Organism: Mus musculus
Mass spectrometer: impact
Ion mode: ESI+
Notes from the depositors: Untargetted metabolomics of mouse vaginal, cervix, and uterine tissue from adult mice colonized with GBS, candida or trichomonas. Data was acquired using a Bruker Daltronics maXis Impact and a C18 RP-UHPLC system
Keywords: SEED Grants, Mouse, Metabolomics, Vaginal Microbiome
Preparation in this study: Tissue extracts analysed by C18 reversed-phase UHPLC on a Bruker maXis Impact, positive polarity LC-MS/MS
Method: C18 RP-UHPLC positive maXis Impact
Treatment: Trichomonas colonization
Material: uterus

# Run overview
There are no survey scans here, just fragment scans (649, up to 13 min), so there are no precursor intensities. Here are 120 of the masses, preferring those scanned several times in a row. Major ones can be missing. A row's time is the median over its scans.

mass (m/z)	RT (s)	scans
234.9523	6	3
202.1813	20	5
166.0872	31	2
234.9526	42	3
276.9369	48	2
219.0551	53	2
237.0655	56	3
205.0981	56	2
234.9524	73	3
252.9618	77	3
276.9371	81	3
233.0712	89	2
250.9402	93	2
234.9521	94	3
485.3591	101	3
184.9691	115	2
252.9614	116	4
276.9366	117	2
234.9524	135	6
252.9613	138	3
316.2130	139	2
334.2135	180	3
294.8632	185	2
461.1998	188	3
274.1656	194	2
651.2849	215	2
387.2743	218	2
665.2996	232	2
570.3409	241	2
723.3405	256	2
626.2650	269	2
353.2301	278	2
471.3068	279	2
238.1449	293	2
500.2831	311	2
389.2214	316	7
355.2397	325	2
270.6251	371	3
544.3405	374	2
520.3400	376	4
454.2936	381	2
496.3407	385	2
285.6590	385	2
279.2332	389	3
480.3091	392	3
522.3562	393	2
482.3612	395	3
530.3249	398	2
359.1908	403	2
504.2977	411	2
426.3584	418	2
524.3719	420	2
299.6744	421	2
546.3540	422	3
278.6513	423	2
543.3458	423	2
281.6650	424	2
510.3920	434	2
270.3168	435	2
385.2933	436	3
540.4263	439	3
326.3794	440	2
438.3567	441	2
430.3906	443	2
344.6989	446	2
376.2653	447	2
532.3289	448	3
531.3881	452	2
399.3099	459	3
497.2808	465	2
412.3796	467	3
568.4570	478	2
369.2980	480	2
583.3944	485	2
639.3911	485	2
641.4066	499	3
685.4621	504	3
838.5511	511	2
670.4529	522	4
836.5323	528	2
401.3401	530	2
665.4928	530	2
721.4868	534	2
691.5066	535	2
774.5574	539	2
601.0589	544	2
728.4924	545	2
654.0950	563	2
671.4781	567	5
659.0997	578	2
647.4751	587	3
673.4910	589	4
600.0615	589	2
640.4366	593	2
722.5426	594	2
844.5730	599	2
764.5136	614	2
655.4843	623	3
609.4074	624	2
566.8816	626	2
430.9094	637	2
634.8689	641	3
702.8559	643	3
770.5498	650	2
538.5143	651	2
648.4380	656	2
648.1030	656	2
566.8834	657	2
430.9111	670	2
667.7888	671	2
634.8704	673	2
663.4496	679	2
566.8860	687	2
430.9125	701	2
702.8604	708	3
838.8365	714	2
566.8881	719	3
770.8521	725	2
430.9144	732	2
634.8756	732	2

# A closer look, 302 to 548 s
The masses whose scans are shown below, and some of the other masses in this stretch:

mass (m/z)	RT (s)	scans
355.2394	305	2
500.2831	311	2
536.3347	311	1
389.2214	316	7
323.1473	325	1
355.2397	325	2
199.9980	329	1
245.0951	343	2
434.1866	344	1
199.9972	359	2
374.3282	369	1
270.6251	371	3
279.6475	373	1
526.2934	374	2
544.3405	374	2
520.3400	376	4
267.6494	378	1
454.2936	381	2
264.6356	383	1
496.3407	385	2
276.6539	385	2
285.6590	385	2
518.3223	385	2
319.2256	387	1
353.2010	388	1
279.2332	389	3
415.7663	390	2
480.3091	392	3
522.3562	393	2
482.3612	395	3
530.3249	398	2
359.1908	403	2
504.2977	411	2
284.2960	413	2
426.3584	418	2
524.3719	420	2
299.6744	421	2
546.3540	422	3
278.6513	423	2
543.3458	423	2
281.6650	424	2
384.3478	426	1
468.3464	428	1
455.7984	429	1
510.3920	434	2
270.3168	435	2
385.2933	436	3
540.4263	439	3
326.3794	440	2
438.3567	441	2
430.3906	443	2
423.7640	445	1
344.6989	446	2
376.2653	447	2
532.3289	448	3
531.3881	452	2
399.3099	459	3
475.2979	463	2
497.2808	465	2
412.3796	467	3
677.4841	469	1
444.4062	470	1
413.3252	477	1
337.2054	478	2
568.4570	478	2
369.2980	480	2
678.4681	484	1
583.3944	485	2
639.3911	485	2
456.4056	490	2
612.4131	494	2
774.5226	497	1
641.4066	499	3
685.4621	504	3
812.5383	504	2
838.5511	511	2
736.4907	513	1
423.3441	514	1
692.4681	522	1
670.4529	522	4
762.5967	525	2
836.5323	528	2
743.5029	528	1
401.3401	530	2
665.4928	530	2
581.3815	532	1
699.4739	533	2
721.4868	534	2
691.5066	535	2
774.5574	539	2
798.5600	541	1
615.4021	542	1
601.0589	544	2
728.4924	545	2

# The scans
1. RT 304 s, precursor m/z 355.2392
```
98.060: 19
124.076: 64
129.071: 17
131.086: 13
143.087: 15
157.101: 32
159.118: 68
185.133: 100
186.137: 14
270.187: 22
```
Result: Tentative composition C22H31N2O2+. Estimated probability 0.77.
Fragment ions: 98.060 C5H8NO+; 124.076 C7H10NO+; 129.071 C10H9+; 131.086 C10H11+; 143.087 C11H11+; 157.101 C12H13+; 159.118 C12H15+; 185.133 C14H17+; 270.187 C18H24NO+ (C4H7NO lost)

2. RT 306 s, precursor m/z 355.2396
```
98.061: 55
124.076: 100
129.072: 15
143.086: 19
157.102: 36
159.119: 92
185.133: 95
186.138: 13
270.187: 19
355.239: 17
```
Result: Tentative composition C22H31N2O2+. Estimated probability 0.77.
Fragment ions: 98.061 C5H8NO+; 124.076 C7H10NO+; 129.072 C10H9+; 143.086 C11H11+; 157.102 C12H13+; 159.119 C12H15+; 185.133 C14H17+; 270.187 C18H24NO+ (C4H7NO lost)

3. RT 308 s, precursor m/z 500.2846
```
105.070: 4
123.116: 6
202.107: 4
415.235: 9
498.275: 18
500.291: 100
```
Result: Small ions: 105.070 C8H9+. Ranked ion formulas (unconfirmed): C25H42NO9+ 0.32.

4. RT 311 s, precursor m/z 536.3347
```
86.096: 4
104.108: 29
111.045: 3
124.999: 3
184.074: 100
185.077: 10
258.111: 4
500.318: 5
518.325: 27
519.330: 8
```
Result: C26H51NO8P+; most likely C26H50NO8P as [M+H]+. No structure assigned. Estimated probability 0.80.
Fragment ions: 104.108 C5H14NO+; 184.074 C5H15NO4P+; 500.318 C26H47NO6P+ (2 H2O lost); 518.325 C26H49NO7P+ (H2O lost)

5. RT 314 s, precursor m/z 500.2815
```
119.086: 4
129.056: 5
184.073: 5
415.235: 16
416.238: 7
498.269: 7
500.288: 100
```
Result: Small ions: 119.086 C9H11+. Ranked ion formulas (unconfirmed): C23H43NNaO9+ 0.15.

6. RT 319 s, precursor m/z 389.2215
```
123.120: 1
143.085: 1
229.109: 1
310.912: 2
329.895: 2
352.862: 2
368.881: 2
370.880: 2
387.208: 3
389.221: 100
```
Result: Tentative composition C23H30N2NaO2+. This scan alone may not settle the call.

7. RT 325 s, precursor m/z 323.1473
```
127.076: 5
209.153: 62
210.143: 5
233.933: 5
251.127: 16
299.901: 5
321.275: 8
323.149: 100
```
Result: Tentative composition C15H24NaO6+. Estimated probability 0.56.
Fragment ions: 127.076 C7H11O2+; 323.149 C15H24NaO6+ precursor
Chance of each structure for C15H24O6 [M+Na]+: 2-[2-(2-prop-2-enoyloxypropoxy)propoxy]propyl prop-2-enoate, C=CC(=O)OCC(C)OCC(C)OCC(C)OC(=O)C=C: 14%; other: 86%

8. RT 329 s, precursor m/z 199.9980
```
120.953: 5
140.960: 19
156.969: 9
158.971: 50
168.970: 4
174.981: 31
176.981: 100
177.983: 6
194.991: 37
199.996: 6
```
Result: Reads as inorganic or metal-containing ion. Estimated probability 0.80.

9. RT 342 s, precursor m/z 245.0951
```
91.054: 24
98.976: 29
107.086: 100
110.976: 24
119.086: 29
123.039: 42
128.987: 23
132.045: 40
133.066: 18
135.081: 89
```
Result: Small ions: 119.086 C9H11+, 107.086 C8H11+.

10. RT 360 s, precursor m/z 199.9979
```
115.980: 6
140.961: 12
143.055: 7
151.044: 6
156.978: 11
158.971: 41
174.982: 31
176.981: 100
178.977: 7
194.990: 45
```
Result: Reads as inorganic or metal-containing ion. Estimated probability 0.80.

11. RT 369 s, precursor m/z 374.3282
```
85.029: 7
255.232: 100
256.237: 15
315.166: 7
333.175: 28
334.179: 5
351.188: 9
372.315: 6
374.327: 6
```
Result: Tentative composition C21H44NO4+. This scan alone may not settle the call. Estimated probability 0.88.
Fragment ions: 85.029 C4H5O2+; 255.232 C16H31O2+; 374.327 C21H44NO4+ precursor

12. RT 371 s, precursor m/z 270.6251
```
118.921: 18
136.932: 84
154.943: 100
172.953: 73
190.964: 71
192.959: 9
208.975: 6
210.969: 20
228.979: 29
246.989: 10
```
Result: Reads as inorganic or metal-containing ion. Estimated probability 0.80.

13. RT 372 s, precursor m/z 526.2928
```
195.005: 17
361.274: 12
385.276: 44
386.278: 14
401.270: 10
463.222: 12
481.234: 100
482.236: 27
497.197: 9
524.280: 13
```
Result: Ion formula C27H45NO7P+; adduct and structure open. Estimated probability 0.97. Class: Glycerophospholipids. This scan alone may not settle the call.
Fragment ions: 195.005 C5H8O6P+; 361.274 C23H37O3+; 385.276 C25H37O3+; 463.222 C25H36O6P+; 481.234 C25H38O7P+ (C2H7N lost)

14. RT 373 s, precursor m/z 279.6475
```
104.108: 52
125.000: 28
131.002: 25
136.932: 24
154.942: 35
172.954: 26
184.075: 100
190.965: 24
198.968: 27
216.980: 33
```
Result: No annotation.

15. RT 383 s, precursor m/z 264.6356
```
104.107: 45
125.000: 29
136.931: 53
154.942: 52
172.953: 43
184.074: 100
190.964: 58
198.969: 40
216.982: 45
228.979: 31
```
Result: Reads as inorganic or metal-containing ion. This scan alone may not settle the call. Estimated probability 0.78.

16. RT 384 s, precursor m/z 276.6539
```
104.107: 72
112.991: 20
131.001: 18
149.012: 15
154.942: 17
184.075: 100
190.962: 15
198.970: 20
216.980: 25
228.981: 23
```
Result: Reads as inorganic or metal-containing ion. This scan alone may not settle the call. Estimated probability 0.51.

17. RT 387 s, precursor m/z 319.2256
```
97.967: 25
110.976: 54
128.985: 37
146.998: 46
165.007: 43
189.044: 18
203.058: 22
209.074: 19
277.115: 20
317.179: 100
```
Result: Unknown.

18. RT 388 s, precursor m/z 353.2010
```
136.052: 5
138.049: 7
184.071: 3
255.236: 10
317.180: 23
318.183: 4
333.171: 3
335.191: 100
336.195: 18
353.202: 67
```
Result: Mass differences fit H2O to 335.191, 2 H2O to 317.180.

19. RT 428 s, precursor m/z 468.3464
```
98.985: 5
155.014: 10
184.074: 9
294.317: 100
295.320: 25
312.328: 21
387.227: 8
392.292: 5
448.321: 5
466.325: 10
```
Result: Probably LPE O-18:0, C23H50NO6P, as [M+H]+. Estimated probability 0.87.
Fragment ions: 98.985 H4O4P+; 184.074 C5H15NO4P+; 294.317 C20H40N+; 312.328 C20H42NO+; 392.292 C20H43NO4P+ (C3H8O2 lost)

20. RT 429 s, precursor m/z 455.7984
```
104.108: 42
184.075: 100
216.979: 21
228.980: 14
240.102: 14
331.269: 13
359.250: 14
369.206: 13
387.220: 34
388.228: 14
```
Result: Small ions: 104.108 C5H14NO+.

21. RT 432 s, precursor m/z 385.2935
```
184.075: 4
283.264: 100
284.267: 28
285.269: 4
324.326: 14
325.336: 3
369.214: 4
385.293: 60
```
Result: Ranked ion formulas (unconfirmed): C22H41O5+ 0.09.

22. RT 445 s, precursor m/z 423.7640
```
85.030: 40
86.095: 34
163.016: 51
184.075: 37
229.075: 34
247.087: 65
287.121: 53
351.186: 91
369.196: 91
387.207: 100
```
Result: Small ions: 86.095 C5H12N+, 85.030 C4H5O2+.

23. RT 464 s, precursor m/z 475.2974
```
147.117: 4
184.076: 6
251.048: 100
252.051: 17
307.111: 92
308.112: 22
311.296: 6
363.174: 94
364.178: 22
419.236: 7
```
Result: C28H44O4P+; most likely C28H43O4P as [M+H]+. No structure assigned. Estimated probability 0.90. Class: Organic phosphoric acids and derivatives.
Fragment ions: 307.111 C16H20O4P+; 363.174 C20H28O4P+; 419.236 C24H36O4P+ (C4H8 lost)

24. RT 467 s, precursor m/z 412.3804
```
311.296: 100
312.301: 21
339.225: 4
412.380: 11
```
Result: Tentative composition C25H50NO3+. Estimated probability 0.74.
Fragment ions: 311.296 C20H39O2+; 412.380 C25H50NO3+ precursor
Chance of each structure for C25H50NO3 [M]+: 2-(4-methylmorpholin-4-ium-4-yl)ethyl octadecanoate, CCCCCCCCCCCCCCCCCC(=O)OCC[N+]1(C)CCOCC1: 24%; other: 76%

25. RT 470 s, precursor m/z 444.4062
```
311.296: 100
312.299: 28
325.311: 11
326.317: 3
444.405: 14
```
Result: Tentative composition C26H54NO4+. Estimated probability 0.68.
Fragment ions: 311.296 C20H39O2+; 325.311 C21H41O2+; 444.405 C26H54NO4+ precursor
Chance of each structure for C26H54NO4 [M]+: CCCCCCCCCCCCCCCCCC(=O)OCC[N+](C)(C)CCOCCO (in silico): 11%; other: 89%

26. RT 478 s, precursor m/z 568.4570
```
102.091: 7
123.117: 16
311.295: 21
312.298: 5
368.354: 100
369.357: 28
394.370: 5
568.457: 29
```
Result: C33H62NO6+; most likely C33H61NO6 as [M+H]+. No structure assigned. Estimated probability 0.85.
Fragment ions: 102.091 C5H12NO+; 123.117 C9H15+; 311.295 C20H39O2+; 368.354 C23H46NO2+; 394.370 C25H48NO2+; 568.457 C33H62NO6+ precursor
Chance of each structure for C33H61NO6 [M+H]+: CCCCCCCCCCCCCCCCCC(=O)OCCN1C(C)(C)CC(OC(=O)CCC(=O)O)CC1(C)C (in silico): 21%; other: 79%

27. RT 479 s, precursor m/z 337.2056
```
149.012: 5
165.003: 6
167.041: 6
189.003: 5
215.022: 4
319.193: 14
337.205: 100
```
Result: Tentative composition C19H30ClN2O+. This scan alone may not settle the call.

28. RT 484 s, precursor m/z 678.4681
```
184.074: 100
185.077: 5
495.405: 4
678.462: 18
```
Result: C35H69NO9P+; most likely C35H68NO9P as [M+H]+. No structure assigned. Estimated probability 0.79. Class: Glycerophospholipids.
Fragment ions: 184.074 C5H15NO4P+

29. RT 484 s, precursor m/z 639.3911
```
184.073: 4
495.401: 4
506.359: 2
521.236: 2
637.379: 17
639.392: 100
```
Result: Tentative composition C36H56NaO8+. This scan alone may not settle the call.

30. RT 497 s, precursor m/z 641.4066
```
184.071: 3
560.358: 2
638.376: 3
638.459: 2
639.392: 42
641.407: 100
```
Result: Tentative composition C36H58NaO8+. This scan alone may not settle the call.

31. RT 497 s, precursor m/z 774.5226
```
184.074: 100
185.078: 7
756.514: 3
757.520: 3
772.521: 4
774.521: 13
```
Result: A weak lead: PS 35:2, C41H76NO10P, [M+H]+. Estimated probability 0.57.
Fragment ions: 184.074 C5H15NO4P+

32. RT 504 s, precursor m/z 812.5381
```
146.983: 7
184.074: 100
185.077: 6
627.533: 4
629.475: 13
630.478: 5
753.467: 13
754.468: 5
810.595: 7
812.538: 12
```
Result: Tentative composition C42H80NNaO10P+. Estimated probability 0.62. Class: Glycerophospholipids.
Fragment ions: 146.983 C2H5NaO4P+; 753.467 C39H71NaO10P+ (C3H9N lost); 812.538 C42H80NNaO10P+ precursor

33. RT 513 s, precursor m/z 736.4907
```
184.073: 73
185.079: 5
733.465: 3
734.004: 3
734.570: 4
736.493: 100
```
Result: Tentative composition C41H71NO8P+. Estimated probability 0.88. Class: Glycerophospholipids. This scan alone may not settle the call.
Fragment ions: 184.073 C5H15NO4P+; 736.493 C41H71NO8P+ precursor

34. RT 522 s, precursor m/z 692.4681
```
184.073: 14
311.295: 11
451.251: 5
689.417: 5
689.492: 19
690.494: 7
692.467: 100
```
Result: Tentative composition C39H67NO7P+. This scan alone may not settle the call.

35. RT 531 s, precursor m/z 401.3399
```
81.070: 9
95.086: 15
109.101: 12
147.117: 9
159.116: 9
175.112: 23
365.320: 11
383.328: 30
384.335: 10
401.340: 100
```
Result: C27H45O2+; most likely C27H44O2 as [M+H]+. No structure assigned. Estimated probability 0.88.
Fragment ions: 81.070 C6H9+; 95.086 C7H11+; 109.101 C8H13+; 147.117 C11H15+; 159.116 C12H15+; 175.112 C12H15O+; 365.320 C27H41+ (2 H2O lost); 401.340 C27H45O2+ precursor
Chance of each structure for C27H44O2 [M+H]+: CC(C)CCCC(C)C1CCC2C3CC(O)C4=CC(=O)CCC4(C)C3CCC12C: 15%; CC(C)CCCC(C)C1CCC2C3CCC45OC4C(=O)CCC5(C)C3CCC12C: 8%; CC(C)CCCC(C)C1CCC2C3C(O)CC4=CCC(=O)CC4(C)C3CCC12C: 7%; other: 70%

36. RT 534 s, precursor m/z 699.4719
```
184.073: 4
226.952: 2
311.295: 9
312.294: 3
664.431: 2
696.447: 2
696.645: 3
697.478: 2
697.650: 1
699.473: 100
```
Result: Tentative composition C37H68N2O8P+.
Fragment ions: 184.073 C5H15NO4P+; 311.295 C20H39O2+; 664.431 C37H63NO7P+ (H2O + NH3 lost); 699.473 C37H68N2O8P+ precursor

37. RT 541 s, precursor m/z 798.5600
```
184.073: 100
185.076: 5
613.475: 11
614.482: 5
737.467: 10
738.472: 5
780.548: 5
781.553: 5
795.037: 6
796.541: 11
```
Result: Probably PC 36:4;O, C44H80NO9P, as [M+H]+. This scan alone may not settle the call. Estimated probability 0.84.
Fragment ions: 184.073 C5H15NO4P+

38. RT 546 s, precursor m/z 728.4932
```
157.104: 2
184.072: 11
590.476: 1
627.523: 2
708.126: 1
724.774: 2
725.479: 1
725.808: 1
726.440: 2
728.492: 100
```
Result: Tentative composition C39H71NO9P+. This scan alone may not settle the call.

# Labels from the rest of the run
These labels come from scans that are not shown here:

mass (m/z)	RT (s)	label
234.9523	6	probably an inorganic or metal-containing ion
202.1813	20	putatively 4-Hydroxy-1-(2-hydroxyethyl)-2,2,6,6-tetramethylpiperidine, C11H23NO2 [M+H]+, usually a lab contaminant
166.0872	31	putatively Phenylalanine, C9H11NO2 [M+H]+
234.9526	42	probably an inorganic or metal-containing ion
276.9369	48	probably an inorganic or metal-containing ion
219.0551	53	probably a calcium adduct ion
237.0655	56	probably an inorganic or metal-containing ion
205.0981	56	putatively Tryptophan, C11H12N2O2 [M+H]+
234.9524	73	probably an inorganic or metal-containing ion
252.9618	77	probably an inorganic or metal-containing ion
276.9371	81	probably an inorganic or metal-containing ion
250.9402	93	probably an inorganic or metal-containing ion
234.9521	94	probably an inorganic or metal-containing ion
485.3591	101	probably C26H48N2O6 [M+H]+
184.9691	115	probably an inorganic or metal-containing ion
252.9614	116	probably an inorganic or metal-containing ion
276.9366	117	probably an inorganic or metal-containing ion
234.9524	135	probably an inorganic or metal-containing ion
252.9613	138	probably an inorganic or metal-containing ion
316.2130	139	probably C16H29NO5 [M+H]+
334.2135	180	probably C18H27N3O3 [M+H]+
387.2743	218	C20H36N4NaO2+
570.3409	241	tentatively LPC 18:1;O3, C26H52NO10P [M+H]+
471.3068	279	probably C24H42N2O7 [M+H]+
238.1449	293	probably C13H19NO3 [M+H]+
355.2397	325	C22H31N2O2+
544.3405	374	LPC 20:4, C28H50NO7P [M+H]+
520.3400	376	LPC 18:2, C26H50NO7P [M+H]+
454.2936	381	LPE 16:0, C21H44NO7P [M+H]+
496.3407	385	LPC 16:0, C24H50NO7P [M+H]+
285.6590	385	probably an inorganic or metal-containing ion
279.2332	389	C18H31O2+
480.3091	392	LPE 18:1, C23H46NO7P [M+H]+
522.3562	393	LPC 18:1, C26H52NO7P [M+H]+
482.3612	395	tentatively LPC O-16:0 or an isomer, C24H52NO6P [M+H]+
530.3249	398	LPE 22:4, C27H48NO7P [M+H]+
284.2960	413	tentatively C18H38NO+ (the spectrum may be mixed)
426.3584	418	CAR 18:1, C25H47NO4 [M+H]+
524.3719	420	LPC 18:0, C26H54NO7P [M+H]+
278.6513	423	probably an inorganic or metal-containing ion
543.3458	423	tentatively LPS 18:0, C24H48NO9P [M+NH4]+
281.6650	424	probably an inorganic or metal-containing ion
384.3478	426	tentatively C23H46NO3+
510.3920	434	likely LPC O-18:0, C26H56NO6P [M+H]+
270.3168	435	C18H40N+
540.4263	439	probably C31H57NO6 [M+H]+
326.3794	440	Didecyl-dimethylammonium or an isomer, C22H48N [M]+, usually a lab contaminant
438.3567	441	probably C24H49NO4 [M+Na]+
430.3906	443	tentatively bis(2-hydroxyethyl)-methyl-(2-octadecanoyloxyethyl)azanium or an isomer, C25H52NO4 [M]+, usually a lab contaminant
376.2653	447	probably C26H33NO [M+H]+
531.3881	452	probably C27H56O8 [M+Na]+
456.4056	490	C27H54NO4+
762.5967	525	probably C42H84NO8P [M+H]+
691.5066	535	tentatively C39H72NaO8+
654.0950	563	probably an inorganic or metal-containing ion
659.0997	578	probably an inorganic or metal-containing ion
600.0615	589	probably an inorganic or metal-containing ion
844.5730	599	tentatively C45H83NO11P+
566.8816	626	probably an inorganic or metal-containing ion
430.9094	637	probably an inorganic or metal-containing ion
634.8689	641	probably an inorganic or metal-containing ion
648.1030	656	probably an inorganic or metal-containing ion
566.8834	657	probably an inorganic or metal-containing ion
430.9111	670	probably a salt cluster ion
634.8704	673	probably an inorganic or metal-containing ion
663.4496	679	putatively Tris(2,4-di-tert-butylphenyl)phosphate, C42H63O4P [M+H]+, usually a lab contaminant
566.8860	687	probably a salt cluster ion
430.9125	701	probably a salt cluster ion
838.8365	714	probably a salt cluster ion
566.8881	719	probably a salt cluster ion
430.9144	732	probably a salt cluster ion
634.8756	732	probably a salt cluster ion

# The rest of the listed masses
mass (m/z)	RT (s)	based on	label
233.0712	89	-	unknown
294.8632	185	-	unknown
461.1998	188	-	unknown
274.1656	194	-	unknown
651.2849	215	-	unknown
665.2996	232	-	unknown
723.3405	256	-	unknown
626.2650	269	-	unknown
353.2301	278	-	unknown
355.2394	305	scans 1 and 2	tentatively C22H31N2O2+
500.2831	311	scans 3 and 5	unknown
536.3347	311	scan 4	probably C26H50NO8P [M+H]+
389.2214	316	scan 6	tentatively C23H30N2NaO2+
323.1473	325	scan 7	tentatively C15H24NaO6+
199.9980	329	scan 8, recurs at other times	probably an inorganic or metal-containing ion (perhaps background, or a peak's tail)
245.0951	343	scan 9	unknown
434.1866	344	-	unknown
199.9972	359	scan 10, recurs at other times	probably an inorganic or metal-containing ion (perhaps background, or a peak's tail)
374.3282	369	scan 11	tentatively C21H44NO4+
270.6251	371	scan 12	probably an inorganic or metal-containing ion
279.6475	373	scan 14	unknown
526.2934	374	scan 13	probably C27H45NO7P+
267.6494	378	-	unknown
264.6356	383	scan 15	probably an inorganic or metal-containing ion
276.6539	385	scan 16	probably an inorganic or metal-containing ion
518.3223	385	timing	probably [M+Na]+ of the molecule that gives 496.3407 (LPC 16:0)
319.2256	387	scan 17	unknown
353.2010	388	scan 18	unknown
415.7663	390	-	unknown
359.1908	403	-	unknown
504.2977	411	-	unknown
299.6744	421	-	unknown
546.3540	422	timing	probably [M+Na]+ of the molecule that gives 524.3719 (LPC 18:0)
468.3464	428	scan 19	likely LPE O-18:0, C23H50NO6P [M+H]+
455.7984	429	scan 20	unknown
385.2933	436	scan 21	unknown
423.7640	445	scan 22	unknown
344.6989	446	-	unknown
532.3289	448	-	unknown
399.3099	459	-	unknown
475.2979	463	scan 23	probably C28H43O4P [M+H]+
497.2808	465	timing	probably [M+Na]+ of the molecule that gives 475.2979 (C28H43O4P)
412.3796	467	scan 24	tentatively C25H50NO3+
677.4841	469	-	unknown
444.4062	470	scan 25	tentatively C26H54NO4+
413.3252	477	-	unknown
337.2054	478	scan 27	tentatively C19H30ClN2O+
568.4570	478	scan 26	probably C33H61NO6 [M+H]+
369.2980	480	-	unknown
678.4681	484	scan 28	probably C35H68NO9P [M+H]+
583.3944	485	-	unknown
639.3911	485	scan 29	tentatively C36H56NaO8+
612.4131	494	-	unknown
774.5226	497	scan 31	tentatively PS 35:2, C41H76NO10P [M+H]+
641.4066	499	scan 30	tentatively C36H58NaO8+
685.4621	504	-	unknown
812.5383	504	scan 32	tentatively C42H80NNaO10P+
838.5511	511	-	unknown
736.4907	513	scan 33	tentatively C41H71NO8P+
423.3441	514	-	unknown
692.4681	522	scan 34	tentatively C39H67NO7P+
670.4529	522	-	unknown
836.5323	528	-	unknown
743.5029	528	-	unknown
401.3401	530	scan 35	probably C27H44O2 [M+H]+
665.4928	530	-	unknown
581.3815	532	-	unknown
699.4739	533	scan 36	tentatively C37H68N2O8P+
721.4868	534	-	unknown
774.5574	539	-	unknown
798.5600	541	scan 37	likely PC 36:4;O, C44H80NO9P [M+H]+
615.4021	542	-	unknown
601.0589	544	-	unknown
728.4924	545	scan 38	tentatively C39H71NO9P+
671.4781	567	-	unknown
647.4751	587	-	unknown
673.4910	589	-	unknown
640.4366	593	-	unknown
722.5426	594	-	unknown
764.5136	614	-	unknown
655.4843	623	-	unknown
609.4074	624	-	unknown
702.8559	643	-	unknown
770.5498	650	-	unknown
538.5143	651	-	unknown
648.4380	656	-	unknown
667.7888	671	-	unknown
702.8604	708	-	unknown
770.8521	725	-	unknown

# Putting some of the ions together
- At 385 s, 2 masses probably come from one molecule, LPC 16:0 (C24H50NO7P): 496.3407 [M+H]+ and 518.3223 [M+Na]+.
- At 420 s, 2 masses probably come from one molecule, LPC 18:0 (C26H54NO7P): 524.3719 [M+H]+ and 546.3540 [M+Na]+.
- At 463 s, 2 masses probably come from one molecule, C28H43O4P: 475.2979 [M+H]+ and 497.2808 [M+Na]+.